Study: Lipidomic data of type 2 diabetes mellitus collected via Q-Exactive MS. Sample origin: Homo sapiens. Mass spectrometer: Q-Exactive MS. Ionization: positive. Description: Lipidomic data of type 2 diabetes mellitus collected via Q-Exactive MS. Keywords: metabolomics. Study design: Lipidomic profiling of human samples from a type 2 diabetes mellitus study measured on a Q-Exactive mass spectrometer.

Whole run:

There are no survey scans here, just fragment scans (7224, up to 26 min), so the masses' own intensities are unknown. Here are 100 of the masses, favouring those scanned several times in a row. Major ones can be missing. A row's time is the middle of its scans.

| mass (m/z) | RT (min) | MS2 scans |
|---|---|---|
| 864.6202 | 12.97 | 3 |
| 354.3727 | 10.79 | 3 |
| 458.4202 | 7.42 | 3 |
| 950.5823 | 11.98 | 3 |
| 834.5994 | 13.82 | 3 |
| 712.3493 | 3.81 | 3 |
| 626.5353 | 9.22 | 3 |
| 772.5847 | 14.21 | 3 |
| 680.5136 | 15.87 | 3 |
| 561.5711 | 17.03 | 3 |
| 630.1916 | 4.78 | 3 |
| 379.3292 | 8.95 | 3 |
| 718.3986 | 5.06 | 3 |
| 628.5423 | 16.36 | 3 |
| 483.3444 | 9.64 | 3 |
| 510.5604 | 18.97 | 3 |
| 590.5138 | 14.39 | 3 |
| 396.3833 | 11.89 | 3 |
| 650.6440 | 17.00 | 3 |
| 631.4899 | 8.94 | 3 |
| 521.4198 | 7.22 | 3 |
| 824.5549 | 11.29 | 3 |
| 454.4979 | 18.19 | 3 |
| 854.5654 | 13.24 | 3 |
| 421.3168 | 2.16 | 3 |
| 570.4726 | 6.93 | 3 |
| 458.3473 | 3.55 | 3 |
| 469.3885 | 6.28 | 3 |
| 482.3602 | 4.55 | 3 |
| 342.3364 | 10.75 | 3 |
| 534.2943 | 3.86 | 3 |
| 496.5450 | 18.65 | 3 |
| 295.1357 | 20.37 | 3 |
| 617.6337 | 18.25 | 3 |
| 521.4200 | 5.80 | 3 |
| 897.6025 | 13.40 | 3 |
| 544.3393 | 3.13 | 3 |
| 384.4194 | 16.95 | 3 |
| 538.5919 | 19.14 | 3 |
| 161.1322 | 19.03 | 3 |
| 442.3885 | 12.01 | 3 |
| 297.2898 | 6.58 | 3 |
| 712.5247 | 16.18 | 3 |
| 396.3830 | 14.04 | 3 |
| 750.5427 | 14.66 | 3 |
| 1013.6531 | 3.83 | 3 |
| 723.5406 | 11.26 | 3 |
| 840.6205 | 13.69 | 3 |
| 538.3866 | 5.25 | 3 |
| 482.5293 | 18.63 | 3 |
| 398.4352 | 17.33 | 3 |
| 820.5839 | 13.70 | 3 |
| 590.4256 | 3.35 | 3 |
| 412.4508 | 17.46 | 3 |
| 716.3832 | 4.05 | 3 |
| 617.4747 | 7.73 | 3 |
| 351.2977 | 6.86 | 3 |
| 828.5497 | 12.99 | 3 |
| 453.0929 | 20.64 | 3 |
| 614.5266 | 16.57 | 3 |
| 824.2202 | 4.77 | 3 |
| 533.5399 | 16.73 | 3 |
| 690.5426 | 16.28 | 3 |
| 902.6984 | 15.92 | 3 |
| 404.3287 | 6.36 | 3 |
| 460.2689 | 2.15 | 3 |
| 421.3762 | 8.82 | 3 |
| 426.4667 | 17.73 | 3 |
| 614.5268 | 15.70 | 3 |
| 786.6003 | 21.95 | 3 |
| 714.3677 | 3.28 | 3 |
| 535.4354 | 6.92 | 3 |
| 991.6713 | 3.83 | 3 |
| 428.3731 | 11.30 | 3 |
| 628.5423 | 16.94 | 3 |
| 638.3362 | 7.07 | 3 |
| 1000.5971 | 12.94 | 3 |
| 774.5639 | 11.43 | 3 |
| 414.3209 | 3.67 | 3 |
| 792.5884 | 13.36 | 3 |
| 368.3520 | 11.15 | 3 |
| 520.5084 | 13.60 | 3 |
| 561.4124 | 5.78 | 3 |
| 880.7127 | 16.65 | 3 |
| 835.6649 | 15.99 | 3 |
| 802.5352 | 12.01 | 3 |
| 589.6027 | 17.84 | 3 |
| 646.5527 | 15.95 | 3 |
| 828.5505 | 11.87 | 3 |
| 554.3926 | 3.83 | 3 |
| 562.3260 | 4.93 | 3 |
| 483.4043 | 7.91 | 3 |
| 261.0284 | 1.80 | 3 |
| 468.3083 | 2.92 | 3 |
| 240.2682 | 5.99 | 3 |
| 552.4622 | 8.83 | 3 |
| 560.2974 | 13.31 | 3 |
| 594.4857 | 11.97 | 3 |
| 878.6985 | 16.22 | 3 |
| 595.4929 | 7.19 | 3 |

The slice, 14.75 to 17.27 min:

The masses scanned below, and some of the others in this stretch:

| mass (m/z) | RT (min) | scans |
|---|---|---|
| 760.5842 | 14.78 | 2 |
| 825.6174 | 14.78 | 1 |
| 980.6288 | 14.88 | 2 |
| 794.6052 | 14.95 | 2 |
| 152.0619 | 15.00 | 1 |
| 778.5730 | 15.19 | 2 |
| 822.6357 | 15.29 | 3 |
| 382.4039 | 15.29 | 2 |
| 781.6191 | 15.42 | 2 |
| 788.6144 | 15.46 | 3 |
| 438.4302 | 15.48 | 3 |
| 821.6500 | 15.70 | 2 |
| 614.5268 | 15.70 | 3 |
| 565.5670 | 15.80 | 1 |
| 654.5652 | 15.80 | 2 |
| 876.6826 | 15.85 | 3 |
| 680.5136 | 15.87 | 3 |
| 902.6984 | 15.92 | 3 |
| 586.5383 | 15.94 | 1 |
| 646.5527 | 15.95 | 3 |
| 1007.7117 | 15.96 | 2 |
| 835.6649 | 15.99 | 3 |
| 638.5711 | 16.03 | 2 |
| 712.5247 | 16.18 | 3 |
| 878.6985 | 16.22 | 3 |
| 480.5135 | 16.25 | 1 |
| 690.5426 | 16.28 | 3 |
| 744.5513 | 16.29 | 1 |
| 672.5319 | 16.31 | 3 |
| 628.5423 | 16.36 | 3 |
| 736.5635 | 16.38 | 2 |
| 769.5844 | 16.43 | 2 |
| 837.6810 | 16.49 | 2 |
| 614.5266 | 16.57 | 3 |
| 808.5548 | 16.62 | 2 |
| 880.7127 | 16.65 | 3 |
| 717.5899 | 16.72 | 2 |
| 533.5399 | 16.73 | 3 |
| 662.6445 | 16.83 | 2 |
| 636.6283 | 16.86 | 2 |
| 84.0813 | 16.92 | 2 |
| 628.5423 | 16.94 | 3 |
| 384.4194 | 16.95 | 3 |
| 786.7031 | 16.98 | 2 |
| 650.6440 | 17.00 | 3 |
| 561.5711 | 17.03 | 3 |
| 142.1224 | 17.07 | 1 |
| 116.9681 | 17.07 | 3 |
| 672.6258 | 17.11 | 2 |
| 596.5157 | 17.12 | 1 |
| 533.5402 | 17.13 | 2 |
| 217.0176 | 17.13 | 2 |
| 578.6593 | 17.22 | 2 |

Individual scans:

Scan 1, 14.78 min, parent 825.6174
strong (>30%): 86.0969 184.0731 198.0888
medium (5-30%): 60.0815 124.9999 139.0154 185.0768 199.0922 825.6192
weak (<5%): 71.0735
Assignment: Ion formula probably C47H87NO8P+.

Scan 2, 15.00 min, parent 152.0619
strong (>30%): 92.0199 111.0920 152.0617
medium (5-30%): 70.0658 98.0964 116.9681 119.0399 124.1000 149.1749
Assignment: No confident match or formula.

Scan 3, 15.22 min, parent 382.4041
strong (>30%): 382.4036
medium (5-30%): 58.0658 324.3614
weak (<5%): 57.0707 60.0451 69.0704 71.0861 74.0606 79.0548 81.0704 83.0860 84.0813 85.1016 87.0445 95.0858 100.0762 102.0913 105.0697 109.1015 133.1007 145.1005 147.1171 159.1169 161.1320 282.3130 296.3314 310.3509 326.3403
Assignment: Composition C25H52NO+; not identified further. A better scan would help confirm this.
Peak formulas, by exact mass:
- 57.0707: C4H9+
- 58.0658: C3H8N+
- 60.0451: C2H6NO+
- 69.0704: C5H9+
- 71.0861: C5H11+
- 74.0606: C3H8NO+
- 79.0548: C6H7+
- 81.0704: C6H9+
- 83.0860: C6H11+
- 84.0813: C5H10N+
- 85.1016: C6H13+
- 95.0858: C7H11+
- 100.0762: C5H10NO+
- 102.0913: C5H12NO+
- 109.1015: C8H13+
- 296.3314: C20H42N+ (C5H10O lost)
- 382.4036: C25H52NO+ (precursor)

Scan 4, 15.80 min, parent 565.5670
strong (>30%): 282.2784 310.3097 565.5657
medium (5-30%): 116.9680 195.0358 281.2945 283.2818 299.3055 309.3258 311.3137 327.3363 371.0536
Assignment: Composition C36H73N2O2+; not identified further.

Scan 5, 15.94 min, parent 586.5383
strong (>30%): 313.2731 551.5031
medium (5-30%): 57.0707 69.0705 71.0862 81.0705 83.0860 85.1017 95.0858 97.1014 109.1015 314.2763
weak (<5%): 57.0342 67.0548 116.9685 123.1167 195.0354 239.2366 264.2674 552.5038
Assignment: The fragments point to diacylglycerol: DG 16:0_16:0, C35H68O5, [M+NH4]+.
Peak formulas, by exact mass:
- 57.0707: C4H9+
- 67.0548: C5H7+
- 69.0705: C5H9+
- 71.0862: C5H11+
- 81.0705: C6H9+
- 83.0860: C6H11+
- 85.1017: C6H13+
- 95.0858: C7H11+
- 97.1014: C7H13+
- 109.1015: C8H13+
- 551.5031: C35H67O4+ (H2O + NH3 lost)

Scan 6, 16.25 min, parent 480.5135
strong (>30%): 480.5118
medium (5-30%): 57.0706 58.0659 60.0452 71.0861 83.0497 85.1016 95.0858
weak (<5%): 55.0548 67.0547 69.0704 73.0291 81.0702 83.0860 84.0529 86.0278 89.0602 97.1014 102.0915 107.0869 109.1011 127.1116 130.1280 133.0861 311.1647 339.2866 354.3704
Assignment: Small ions: 127.1116 C8H15O+, 109.1011 C8H13+, 102.0915 C5H12NO+, 97.1014 C7H13+, 95.0858 C7H11+, 89.0602 C4H9O2+, 85.1016 C6H13+, 83.0860 C6H11+, 83.0497 C5H7O+, 81.0702 C6H9+, 73.0291 C3H5O2+, 71.0861 C5H11+, 69.0704 C5H9+, 67.0547 C5H7+.

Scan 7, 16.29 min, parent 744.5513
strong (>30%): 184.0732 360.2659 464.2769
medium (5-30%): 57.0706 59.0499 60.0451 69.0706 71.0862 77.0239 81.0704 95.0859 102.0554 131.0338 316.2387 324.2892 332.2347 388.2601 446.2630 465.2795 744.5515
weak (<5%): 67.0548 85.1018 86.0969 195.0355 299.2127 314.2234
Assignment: Small ions: 102.0554 C4H8NO2+, 95.0859 C7H11+, 81.0704 C6H9+, 77.0239 C2H5O3+.

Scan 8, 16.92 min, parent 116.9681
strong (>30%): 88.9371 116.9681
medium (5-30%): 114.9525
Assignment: Likely inorganic or metal-containing ion.

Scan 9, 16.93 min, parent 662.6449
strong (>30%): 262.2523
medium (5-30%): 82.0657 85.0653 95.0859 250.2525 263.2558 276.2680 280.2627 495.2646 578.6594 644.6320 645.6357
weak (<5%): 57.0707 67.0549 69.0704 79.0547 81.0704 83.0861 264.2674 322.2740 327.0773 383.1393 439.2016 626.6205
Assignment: Composition C43H84NO3+; not identified further.

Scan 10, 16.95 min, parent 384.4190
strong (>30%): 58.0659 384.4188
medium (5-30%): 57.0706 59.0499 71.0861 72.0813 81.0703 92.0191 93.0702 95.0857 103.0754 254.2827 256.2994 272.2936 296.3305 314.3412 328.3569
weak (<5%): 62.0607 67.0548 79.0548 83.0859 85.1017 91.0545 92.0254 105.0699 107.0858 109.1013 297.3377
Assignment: Composition C25H54NO+; not identified further. A better scan would help confirm this.
Peak formulas, by exact mass:
- 57.0706: C4H9+
- 58.0659: C3H8N+
- 59.0499: C3H7O+
- 62.0607: C2H8NO+
- 67.0548: C5H7+
- 71.0861: C5H11+
- 72.0813: C4H10N+
- 81.0703: C6H9+
- 83.0859: C6H11+
- 85.1017: C6H13+
- 95.0857: C7H11+
- 109.1013: C8H13+
- 384.4188: C25H54NO+ (precursor)

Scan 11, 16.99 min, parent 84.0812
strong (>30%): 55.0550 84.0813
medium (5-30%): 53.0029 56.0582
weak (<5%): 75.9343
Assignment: Ion formula probably C5H10N+.
Peak formulas, by exact mass:
- 55.0550: C4H7+ (CH3N lost)
- 84.0813: C5H10N+ (precursor)

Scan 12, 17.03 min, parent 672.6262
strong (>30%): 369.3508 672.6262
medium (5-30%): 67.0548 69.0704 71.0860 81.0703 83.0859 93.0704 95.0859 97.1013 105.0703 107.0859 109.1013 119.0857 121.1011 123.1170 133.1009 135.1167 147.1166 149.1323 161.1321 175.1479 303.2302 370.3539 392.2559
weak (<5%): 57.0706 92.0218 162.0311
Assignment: Small ions: 135.1167 C10H15+, 123.1170 C9H15+, 121.1011 C9H13+, 119.0857 C9H11+, 109.1013 C8H13+, 107.0859 C8H11+, 105.0703 C8H9+, 97.1013 C7H13+, 95.0859 C7H11+, 93.0704 C7H9+, 83.0859 C6H11+, 81.0703 C6H9+, 71.0860 C5H11+, 69.0704 C5H9+, 67.0548 C5H7+.

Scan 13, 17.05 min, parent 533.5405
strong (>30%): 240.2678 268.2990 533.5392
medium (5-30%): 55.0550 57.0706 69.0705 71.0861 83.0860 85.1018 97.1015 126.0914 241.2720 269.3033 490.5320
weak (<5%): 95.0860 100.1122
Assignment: Ion formula probably C35H69N2O+.

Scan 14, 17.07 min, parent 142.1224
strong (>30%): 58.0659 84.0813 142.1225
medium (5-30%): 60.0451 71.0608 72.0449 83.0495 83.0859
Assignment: C8H16NO+; most likely C8H15NO as [M+H]+. No structure assigned.
Peak formulas, by exact mass:
- 58.0659: C3H8N+ (C5H8O lost)
- 60.0451: C2H6NO+ (C6H10 lost)
- 72.0449: C3H6NO+ (C5H10 lost)
- 83.0495: C5H7O+ (C3H9N lost)
- 83.0859: C6H11+ (C2H5NO lost)
- 84.0813: C5H10N+ (C3H6O lost)
- 142.1225: C8H16NO+ (precursor)

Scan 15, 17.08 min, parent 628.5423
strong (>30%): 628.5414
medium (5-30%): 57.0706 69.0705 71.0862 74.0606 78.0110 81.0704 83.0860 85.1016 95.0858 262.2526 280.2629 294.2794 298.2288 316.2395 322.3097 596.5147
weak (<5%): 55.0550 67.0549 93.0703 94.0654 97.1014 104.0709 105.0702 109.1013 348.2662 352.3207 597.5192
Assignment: Small ions: 109.1013 C8H13+, 105.0702 C8H9+, 104.0709 C4H10NO2+, 97.1014 C7H13+, 95.0858 C7H11+, 94.0654 C6H8N+, 93.0703 C7H9+, 85.1016 C6H13+, 83.0860 C6H11+, 81.0704 C6H9+, 74.0606 C3H8NO+, 71.0862 C5H11+, 69.0705 C5H9+, 67.0549 C5H7+.

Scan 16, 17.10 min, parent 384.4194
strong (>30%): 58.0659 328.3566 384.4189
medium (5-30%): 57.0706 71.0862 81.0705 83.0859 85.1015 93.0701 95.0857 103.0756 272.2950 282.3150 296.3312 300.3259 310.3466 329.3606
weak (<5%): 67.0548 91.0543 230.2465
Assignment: Composition C25H54NO+; not identified further.
Peak formulas, by exact mass:
- 57.0706: C4H9+
- 58.0659: C3H8N+
- 67.0548: C5H7+
- 71.0862: C5H11+
- 81.0705: C6H9+
- 83.0859: C6H11+
- 85.1015: C6H13+
- 95.0857: C7H11+
- 272.2950: C17H38NO+
- 296.3312: C20H42N+ (C5H12O lost)
- 300.3259: C19H42NO+ (C6H12 lost)
- 310.3466: C21H44N+ (C4H10O lost)
- 384.4189: C25H54NO+ (precursor)

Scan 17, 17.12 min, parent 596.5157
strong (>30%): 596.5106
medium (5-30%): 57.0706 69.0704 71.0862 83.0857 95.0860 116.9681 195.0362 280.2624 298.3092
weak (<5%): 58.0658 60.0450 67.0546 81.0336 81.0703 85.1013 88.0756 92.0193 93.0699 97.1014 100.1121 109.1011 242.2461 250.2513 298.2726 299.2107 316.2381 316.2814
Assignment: Small ions: 109.1011 C8H13+, 100.1121 C6H14N+, 97.1014 C7H13+, 95.0860 C7H11+, 93.0699 C7H9+, 88.0756 C4H10NO+, 85.1013 C6H13+, 83.0857 C6H11+, 81.0703 C6H9+, 81.0336 C5H5O+, 71.0862 C5H11+, 69.0704 C5H9+, 67.0546 C5H7+, 60.0450 C2H6NO+.

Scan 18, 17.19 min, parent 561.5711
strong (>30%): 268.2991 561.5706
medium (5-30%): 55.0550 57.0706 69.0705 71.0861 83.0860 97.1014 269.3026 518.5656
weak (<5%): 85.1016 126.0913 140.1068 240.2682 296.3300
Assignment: Ion formula probably C37H73N2O+.

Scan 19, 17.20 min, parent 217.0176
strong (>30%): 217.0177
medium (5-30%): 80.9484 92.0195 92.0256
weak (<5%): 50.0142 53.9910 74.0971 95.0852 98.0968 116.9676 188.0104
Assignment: Likely inorganic or metal-containing ion. A better scan would help confirm this.

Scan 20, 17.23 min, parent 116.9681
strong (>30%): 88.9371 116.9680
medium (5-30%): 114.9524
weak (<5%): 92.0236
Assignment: Likely inorganic or metal-containing ion.

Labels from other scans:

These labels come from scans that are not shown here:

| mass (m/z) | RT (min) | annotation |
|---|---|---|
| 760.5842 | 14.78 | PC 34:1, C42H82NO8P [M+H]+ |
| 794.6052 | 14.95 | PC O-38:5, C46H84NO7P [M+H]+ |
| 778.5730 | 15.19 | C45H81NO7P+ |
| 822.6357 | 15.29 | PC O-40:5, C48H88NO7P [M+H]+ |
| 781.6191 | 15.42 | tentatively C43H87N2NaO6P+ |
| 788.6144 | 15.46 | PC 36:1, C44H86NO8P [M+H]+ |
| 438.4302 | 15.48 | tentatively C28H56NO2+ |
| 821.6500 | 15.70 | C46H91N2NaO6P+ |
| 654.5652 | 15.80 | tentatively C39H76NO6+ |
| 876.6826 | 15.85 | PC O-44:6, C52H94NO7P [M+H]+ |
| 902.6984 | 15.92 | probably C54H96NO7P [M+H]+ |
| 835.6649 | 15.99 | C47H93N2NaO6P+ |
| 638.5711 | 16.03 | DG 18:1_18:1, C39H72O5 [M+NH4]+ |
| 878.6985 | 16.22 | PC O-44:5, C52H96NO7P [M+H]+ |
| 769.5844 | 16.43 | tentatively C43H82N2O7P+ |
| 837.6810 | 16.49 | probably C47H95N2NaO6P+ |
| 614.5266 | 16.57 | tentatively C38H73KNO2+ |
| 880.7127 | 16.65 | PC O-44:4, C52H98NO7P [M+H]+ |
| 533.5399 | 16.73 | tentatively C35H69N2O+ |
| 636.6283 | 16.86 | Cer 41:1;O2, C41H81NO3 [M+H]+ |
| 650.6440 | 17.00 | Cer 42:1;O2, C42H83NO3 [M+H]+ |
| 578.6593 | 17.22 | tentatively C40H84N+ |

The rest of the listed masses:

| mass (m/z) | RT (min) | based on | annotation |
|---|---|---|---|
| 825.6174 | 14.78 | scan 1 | perhaps an isotope peak of C47H87NO8P+ |
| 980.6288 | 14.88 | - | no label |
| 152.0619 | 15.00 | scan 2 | no label |
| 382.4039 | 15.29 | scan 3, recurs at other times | probably C25H52NO+ (perhaps background, or a peak's tail) |
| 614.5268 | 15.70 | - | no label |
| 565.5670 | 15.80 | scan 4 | probably C36H73N2O2+ |
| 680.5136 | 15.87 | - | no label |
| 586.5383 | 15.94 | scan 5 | DG 16:0_16:0, C35H68O5 [M+NH4]+ |
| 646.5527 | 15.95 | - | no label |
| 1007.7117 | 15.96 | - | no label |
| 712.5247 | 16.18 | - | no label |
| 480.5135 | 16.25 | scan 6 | no label |
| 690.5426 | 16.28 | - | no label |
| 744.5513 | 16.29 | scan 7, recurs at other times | no label (perhaps background, or a peak's tail) |
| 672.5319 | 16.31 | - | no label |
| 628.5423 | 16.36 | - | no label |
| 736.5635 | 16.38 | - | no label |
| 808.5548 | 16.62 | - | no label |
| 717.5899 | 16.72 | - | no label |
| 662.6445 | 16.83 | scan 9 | probably C43H84NO3+ |
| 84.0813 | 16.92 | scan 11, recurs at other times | tentatively C5H10N+ (perhaps background, or a peak's tail) |
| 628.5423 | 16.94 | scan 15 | no label |
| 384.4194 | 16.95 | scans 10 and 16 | probably C25H54NO+ |
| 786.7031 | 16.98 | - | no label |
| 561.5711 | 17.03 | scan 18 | tentatively C37H73N2O+ |
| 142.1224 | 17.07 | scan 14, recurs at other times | probably C8H15NO [M+H]+ (perhaps background, or a peak's tail) |
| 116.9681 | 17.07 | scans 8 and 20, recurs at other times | probably an inorganic or metal-containing ion (perhaps background, or a peak's tail) |
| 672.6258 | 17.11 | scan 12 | no label |
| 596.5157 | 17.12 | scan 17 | no label |
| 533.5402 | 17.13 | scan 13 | tentatively C35H69N2O+ |
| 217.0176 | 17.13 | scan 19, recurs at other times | probably an inorganic or metal-containing ion (perhaps background, or a peak's tail) |